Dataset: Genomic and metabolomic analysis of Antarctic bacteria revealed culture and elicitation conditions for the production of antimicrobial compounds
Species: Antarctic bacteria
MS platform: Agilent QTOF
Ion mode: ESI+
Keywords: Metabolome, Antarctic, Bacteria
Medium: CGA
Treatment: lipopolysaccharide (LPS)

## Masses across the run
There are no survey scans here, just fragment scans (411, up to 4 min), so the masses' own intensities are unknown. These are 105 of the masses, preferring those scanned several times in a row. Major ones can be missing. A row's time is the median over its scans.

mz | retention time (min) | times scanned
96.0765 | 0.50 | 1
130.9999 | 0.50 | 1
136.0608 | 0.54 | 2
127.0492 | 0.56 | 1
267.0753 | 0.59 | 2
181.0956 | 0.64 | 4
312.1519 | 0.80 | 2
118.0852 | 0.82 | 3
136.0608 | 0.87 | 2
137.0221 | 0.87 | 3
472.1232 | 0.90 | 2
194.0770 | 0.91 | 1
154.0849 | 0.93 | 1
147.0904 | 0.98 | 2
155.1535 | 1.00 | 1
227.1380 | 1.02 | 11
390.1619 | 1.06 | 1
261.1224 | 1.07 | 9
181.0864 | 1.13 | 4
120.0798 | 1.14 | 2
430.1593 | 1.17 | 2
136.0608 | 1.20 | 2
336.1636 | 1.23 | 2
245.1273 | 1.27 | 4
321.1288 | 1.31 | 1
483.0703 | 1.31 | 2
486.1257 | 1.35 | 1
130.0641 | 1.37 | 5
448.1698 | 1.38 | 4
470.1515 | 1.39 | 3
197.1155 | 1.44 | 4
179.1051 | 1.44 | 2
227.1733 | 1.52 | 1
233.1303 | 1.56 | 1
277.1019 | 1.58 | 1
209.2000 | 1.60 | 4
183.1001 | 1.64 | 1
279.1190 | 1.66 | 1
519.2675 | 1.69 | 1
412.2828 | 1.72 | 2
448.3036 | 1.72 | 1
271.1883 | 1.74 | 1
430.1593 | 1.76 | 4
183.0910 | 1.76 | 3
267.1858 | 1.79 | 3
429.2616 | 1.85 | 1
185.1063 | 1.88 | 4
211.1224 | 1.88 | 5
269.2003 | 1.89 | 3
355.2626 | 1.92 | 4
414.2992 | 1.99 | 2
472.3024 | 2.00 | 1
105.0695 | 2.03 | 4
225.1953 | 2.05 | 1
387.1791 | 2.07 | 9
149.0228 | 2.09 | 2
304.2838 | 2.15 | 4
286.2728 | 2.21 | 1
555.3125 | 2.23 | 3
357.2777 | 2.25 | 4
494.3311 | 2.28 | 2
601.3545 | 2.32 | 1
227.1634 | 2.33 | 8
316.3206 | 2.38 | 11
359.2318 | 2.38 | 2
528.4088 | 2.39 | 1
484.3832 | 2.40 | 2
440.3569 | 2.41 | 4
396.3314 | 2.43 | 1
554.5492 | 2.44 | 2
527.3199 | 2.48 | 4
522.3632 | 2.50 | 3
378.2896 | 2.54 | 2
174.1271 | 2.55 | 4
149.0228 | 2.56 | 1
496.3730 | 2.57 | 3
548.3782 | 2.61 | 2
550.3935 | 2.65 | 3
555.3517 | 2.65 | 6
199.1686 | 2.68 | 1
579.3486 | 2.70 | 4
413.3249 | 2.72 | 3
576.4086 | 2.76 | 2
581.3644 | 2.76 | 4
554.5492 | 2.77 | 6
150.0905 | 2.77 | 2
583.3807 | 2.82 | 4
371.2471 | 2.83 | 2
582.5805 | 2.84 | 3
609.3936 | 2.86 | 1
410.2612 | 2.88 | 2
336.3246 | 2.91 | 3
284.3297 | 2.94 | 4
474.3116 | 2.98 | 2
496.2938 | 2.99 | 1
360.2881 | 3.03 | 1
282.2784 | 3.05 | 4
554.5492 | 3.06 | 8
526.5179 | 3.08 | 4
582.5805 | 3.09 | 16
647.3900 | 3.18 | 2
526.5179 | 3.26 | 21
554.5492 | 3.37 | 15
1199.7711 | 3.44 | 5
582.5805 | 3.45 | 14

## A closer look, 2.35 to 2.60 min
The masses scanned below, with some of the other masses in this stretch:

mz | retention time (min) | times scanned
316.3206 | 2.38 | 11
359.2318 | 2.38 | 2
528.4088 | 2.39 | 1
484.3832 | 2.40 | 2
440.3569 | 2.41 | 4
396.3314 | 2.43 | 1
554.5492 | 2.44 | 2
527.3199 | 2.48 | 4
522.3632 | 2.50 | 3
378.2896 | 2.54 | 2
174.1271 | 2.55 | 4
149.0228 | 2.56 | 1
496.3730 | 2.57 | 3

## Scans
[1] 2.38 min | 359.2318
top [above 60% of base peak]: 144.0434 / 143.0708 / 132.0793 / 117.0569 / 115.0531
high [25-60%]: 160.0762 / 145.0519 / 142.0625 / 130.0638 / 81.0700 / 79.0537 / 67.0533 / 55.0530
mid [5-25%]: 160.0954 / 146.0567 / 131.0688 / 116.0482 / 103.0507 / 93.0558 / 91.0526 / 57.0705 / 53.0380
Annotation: Ion C21H31N2O3+, likely [M+H]+ of C21H30N2O3; structure open. Class: Carboxylic acids and derivatives.
Ranked candidates for C21H30N2O3 [M+H]+: CCCCCCCCC(=O)NC(Cc1c[nH]c2ccccc12)C(=O)OC (in silico), p=0.18; not listed, p=0.82
Fragment ions: m/z 53.0380 C4H5+; m/z 55.0530 C4H7+; m/z 57.0705 C4H9+; m/z 67.0533 C5H7+; m/z 79.0537 C6H7+; m/z 81.0700 C6H9+; m/z 91.0526 C7H7+; m/z 93.0558 C3H9O3+; m/z 103.0507 C3H7N2O2+; m/z 115.0531 C9H7+; m/z 116.0482 C8H6N+; m/z 130.0638 C9H8N+; m/z 132.0793 C9H10N+; m/z 143.0708 C7H11O3+; m/z 144.0434 C9H6NO+; m/z 160.0762 C10H10NO+ (C11H21NO2 lost); m/z 160.0954 C7H14NO3+ (C14H17N lost)

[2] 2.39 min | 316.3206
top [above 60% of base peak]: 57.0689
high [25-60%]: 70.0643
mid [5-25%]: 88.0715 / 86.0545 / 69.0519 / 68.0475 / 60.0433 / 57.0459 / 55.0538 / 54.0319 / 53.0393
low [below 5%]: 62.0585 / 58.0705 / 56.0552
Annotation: [M+H]+ of C19H41NO2; a weak lead is 2-[2-hydroxyethyl(pentadecyl)amino]ethanol, CCCCCCCCCCCCCCCN(CCO)CCO or something close to it. Class: Organonitrogen compounds.
Fragment ions: m/z 53.0393 C4H5+; m/z 55.0538 C4H7+; m/z 57.0689 C4H9+; m/z 60.0433 C2H6NO+; m/z 70.0643 C4H8N+

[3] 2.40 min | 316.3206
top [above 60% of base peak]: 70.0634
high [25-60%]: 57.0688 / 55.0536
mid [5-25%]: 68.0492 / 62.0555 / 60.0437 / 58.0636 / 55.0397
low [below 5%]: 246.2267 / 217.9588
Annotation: [M+H]+ of C19H41NO2; a weak lead is 2-[2-hydroxyethyl(pentadecyl)amino]ethanol, CCCCCCCCCCCCCCCN(CCO)CCO or something close to it. Class: Organonitrogen compounds.
Fragment ions: m/z 55.0536 C4H7+; m/z 57.0688 C4H9+; m/z 58.0636 C3H8N+; m/z 60.0437 C2H6NO+; m/z 68.0492 C4H6N+; m/z 70.0634 C4H8N+

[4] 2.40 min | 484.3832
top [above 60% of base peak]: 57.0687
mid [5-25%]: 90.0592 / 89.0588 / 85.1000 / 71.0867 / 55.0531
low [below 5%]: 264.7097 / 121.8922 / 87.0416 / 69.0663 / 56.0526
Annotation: Ion C24H54NO8+, likely [M+NH4]+ of C24H50O8; structure open. Class: Organooxygen compounds.
Ranked candidates for C24H50O8 [M+NH4]+: CCCCCCCCCCOCCOCCOCCOCCOCCOCCOCCO, p=0.50; CC(C)CCCCCCCOCCOCCOCCOCCOCCOCCOCCO, p=0.05; CCCCCCCCOCCOCCOCCOCCOCCOCCOCCOCC, p=0.04; not listed, p=0.41
Fragment ions: m/z 55.0531 C4H7+; m/z 57.0687 C4H9+; m/z 71.0867 C5H11+; m/z 85.1000 C6H13+; m/z 89.0588 C4H9O2+

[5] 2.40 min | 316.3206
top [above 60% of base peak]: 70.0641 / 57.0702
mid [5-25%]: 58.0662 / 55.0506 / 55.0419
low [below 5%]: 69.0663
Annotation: [M+H]+ of C19H41NO2; a weak lead is 2-[2-hydroxyethyl(pentadecyl)amino]ethanol, CCCCCCCCCCCCCCCN(CCO)CCO or something close to it. Class: Organonitrogen compounds.
Fragment ions: m/z 57.0702 C4H9+; m/z 58.0662 C3H8N+; m/z 70.0641 C4H8N+

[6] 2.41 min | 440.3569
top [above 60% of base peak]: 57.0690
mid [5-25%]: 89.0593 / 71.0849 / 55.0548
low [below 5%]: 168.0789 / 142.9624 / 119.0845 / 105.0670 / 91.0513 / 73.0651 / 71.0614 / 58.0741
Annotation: Ion C22H50NO7+, likely [M+NH4]+ of C22H46O7; structure open. Class: Organooxygen compounds.
Ranked candidates for C22H46O7 [M+NH4]+: CCCCCCCCCCOCCOCCOCCOCCOCCOCCO, p=0.50; not listed, p=0.50
Fragment ions: m/z 55.0548 C4H7+; m/z 57.0690 C4H9+; m/z 71.0849 C5H11+; m/z 89.0593 C4H9O2+

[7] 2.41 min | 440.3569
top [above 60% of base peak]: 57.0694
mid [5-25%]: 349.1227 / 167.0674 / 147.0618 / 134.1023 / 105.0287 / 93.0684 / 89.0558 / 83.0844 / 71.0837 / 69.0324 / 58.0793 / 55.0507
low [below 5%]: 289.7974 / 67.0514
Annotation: Ion C22H50NO7+, likely [M+NH4]+ of C22H46O7; structure open. Class: Organooxygen compounds. A better scan would help confirm this.
Ranked candidates for C22H46O7 [M+NH4]+: CCCCCCCCCCOCCOCCOCCOCCOCCOCCO, p=0.47; CC(C)CCCCCCCOCCOCCOCCOCCOCCOCCO, p=0.04; not listed, p=0.49
Fragment ions: m/z 57.0694 C4H9+; m/z 69.0324 C4H5O+; m/z 71.0837 C5H11+; m/z 83.0844 C6H11+; m/z 93.0684 C7H9+

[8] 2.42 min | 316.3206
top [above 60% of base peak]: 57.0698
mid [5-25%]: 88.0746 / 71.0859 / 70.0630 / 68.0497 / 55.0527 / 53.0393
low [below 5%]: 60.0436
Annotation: Ion formula C19H42NO2+; adduct and structure open. Class: Organonitrogen compounds.
Fragment ions: m/z 53.0393 C4H5+; m/z 55.0527 C4H7+; m/z 57.0698 C4H9+; m/z 68.0497 C4H6N+; m/z 71.0859 C5H11+; m/z 88.0746 C4H10NO+

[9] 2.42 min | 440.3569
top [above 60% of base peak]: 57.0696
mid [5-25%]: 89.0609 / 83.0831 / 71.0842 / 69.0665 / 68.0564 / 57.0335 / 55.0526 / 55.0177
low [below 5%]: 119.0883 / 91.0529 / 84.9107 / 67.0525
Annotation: Ion C22H50NO7+, likely [M+NH4]+ of C22H46O7; structure open. Class: Organooxygen compounds.
Ranked candidates for C22H46O7 [M+NH4]+: CCCCCCCCCCOCCOCCOCCOCCOCCOCCO, p=0.50; not listed, p=0.50
Fragment ions: m/z 55.0177 C3H3O+; m/z 55.0526 C4H7+; m/z 57.0335 C3H5O+; m/z 57.0696 C4H9+; m/z 71.0842 C5H11+; m/z 89.0609 C4H9O2+

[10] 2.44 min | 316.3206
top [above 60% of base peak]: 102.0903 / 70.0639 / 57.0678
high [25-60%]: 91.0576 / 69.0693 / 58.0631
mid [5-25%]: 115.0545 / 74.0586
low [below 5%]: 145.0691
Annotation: [M+H]+ of C19H41NO2; a weak lead is 2-[2-hydroxyethyl(pentadecyl)amino]ethanol, CCCCCCCCCCCCCCCN(CCO)CCO or something close to it.
Fragment ions: m/z 69.0693 C5H9+; m/z 70.0639 C4H8N+; m/z 74.0586 C3H8NO+; m/z 102.0903 C5H12NO+

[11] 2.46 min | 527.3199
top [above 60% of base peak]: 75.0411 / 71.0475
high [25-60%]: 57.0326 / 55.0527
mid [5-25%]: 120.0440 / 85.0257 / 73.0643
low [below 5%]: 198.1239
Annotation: Ion C26H48NaO9+, likely [M+Na]+ of C26H48O9; structure open. This ion alone may not settle the call.
Fragment ions: m/z 55.0527 C4H7+; m/z 57.0326 C3H5O+; m/z 71.0475 C4H7O+; m/z 73.0643 C4H9O+; m/z 85.0257 C2H6NaO2+

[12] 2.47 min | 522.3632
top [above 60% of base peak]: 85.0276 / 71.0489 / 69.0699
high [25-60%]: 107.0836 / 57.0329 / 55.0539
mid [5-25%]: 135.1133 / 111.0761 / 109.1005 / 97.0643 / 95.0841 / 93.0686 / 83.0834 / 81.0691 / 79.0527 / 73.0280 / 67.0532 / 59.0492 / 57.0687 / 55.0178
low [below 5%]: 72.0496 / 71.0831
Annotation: Appears at about the same time as scan 11, and the two masses fit one molecule, C26H48O9, as [M+Na]+ there and [M+NH4]+ here. So this ion is probably C26H52NO9+.
Fragment ions: m/z 55.0178 C3H3O+; m/z 55.0539 C4H7+; m/z 57.0329 C3H5O+; m/z 57.0687 C4H9+; m/z 59.0492 C3H7O+; m/z 67.0532 C5H7+; m/z 69.0699 C5H9+; m/z 71.0489 C4H7O+; m/z 73.0280 C3H5O2+; m/z 79.0527 C6H7+; m/z 81.0691 C6H9+; m/z 85.0276 C4H5O2+; m/z 93.0686 C7H9+; m/z 95.0841 C7H11+; m/z 97.0643 C6H9O+; m/z 107.0836 C8H11+; m/z 109.1005 C8H13+

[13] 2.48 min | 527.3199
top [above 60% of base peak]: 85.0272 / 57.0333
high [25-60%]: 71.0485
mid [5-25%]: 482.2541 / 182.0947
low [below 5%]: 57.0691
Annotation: Ion C26H48NaO9+, likely [M+Na]+ of C26H48O9; structure open. This ion alone may not settle the call.
Fragment ions: m/z 57.0333 C3H5O+; m/z 57.0691 C4H9+; m/z 71.0485 C4H7O+

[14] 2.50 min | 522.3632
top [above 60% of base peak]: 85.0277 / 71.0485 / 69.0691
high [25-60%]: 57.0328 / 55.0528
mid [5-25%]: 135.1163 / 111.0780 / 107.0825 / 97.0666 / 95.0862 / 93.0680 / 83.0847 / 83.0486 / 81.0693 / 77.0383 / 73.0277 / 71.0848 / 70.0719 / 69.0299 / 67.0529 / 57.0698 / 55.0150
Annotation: Appears at about the same time as scan 11, and together they fit one molecule, C26H48O9, as [M+Na]+ there and [M+NH4]+ here. So this ion is probably C26H52NO9+.
Fragment ions: m/z 55.0528 C4H7+; m/z 57.0328 C3H5O+; m/z 57.0698 C4H9+; m/z 67.0529 C5H7+; m/z 69.0691 C5H9+; m/z 71.0485 C4H7O+; m/z 71.0848 C5H11+; m/z 73.0277 C3H5O2+; m/z 77.0383 C6H5+; m/z 81.0693 C6H9+; m/z 83.0486 C5H7O+; m/z 83.0847 C6H11+; m/z 85.0277 C4H5O2+; m/z 93.0680 C7H9+; m/z 95.0862 C7H11+; m/z 135.1163 C10H15+

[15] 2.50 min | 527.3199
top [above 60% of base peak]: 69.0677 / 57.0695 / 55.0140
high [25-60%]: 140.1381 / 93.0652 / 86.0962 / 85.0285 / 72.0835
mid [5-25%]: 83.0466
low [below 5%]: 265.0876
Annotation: Small ions: 86.0962 C5H12N+, 85.0285 C4H5O2+, 57.0695 C4H9+. Possible markers: 86.0962 (leucine or isoleucine immonium).

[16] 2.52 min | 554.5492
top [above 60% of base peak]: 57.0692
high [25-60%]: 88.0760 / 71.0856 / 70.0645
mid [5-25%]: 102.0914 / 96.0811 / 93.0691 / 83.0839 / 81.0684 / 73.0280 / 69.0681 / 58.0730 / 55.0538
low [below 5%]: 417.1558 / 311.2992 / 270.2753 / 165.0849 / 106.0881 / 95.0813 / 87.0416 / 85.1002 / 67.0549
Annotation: Ion formula probably C35H72NO3+.
Fragment ions: m/z 55.0538 C4H7+; m/z 57.0692 C4H9+; m/z 69.0681 C5H9+; m/z 71.0856 C5H11+; m/z 73.0280 C3H5O2+; m/z 81.0684 C6H9+; m/z 83.0839 C6H11+; m/z 85.1002 C6H13+; m/z 93.0691 C7H9+

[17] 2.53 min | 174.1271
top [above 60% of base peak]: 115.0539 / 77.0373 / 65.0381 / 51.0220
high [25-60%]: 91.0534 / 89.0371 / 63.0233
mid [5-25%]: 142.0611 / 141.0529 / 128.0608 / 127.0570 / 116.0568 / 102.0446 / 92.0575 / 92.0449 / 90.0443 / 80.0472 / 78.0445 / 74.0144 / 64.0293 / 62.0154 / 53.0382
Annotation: Ion formula C12H16N+; adduct and structure open.
Fragment ions: m/z 51.0220 C4H3+ (C8H13N lost); m/z 53.0382 C4H5+ (C8H11N lost); m/z 63.0233 C5H3+ (C7H13N lost); m/z 65.0381 C5H5+ (C7H11N lost); m/z 77.0373 C6H5+ (C6H11N lost); m/z 89.0371 C7H5+ (C5H11N lost); m/z 91.0534 C7H7+ (C5H9N lost); m/z 115.0539 C9H7+ (C3H9N lost)

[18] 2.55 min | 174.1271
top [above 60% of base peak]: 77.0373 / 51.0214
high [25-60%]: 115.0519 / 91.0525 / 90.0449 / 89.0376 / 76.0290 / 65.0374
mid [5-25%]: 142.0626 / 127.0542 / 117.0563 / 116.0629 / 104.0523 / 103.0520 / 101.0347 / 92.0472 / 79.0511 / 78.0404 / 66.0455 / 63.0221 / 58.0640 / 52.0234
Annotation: Tentatively 2,2,4-Trimethyl-1,2-dihydroquinoline, CC1=CC(C)(C)Nc2ccccc21 (C12H15N, [M+H]+).
Ranked candidates for C12H15N [M+H]+: 2,2,4-Trimethyl-1,2-dihydroquinoline, CC1=CC(C)(C)Nc2ccccc21, p=0.55; not listed, p=0.45
Fragment ions: m/z 51.0214 C4H3+ (C8H13N lost); m/z 58.0640 C3H8N+ (C9H8 lost); m/z 63.0221 C5H3+ (C7H13N lost); m/z 65.0374 C5H5+ (C7H11N lost); m/z 77.0373 C6H5+ (C6H11N lost); m/z 89.0376 C7H5+ (C5H11N lost); m/z 91.0525 C7H7+ (C5H9N lost)

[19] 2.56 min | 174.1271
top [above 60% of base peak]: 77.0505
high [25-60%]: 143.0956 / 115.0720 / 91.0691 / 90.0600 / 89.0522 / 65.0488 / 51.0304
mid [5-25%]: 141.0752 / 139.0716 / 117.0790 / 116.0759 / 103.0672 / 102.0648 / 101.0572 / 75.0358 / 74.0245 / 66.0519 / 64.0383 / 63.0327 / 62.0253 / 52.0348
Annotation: Ion formula C12H16N+; adduct and structure open. A better scan would help confirm this. Much of the strong signal is not assigned to this ion.

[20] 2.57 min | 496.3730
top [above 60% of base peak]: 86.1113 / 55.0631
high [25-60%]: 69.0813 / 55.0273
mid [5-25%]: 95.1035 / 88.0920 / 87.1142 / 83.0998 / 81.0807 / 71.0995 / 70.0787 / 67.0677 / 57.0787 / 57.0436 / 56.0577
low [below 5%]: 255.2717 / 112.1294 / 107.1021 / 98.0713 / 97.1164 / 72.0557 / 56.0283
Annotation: Small ions: 57.0436 C2H5N2+, 55.0273 C2H3N2+.

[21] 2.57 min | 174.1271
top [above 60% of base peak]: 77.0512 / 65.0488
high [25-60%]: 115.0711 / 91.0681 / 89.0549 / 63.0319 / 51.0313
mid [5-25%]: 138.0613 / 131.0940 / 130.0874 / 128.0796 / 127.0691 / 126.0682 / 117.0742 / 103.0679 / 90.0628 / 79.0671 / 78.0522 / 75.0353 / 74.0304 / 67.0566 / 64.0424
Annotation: Ion formula C12H16N+; adduct and structure open. A better scan would help confirm this. Much of the strong signal is not assigned to this ion.

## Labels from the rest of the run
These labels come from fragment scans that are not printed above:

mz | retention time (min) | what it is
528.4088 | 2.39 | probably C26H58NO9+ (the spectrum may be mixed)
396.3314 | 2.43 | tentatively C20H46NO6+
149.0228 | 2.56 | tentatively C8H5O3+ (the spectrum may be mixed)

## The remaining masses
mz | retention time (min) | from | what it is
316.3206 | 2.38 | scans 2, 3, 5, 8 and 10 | tentatively 2-[2-hydroxyethyl(pentadecyl)amino]ethanol or an isomer, C19H41NO2 [M+H]+, usually a lab contaminant
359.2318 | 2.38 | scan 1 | probably C21H30N2O3 [M+H]+
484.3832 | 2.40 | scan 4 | probably C24H50O8 [M+NH4]+
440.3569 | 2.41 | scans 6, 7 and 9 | probably C22H46O7 [M+NH4]+
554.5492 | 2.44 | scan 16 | tentatively C35H72NO3+
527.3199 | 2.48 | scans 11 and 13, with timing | probably [M+Na]+ of the molecule that gives 522.3632 (C26H48O9)
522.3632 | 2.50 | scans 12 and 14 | probably C26H48O9 [M+NH4]+
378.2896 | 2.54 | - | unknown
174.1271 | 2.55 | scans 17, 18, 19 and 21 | tentatively 2,2,4-Trimethyl-1,2-dihydroquinoline, C12H15N [M+H]+, usually a lab contaminant
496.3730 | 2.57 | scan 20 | unknown

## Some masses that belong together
- At 2.50 min, 2 masses probably come from one molecule, C26H48O9: 522.3632 [M+NH4]+ and 527.3199 [M+Na]+.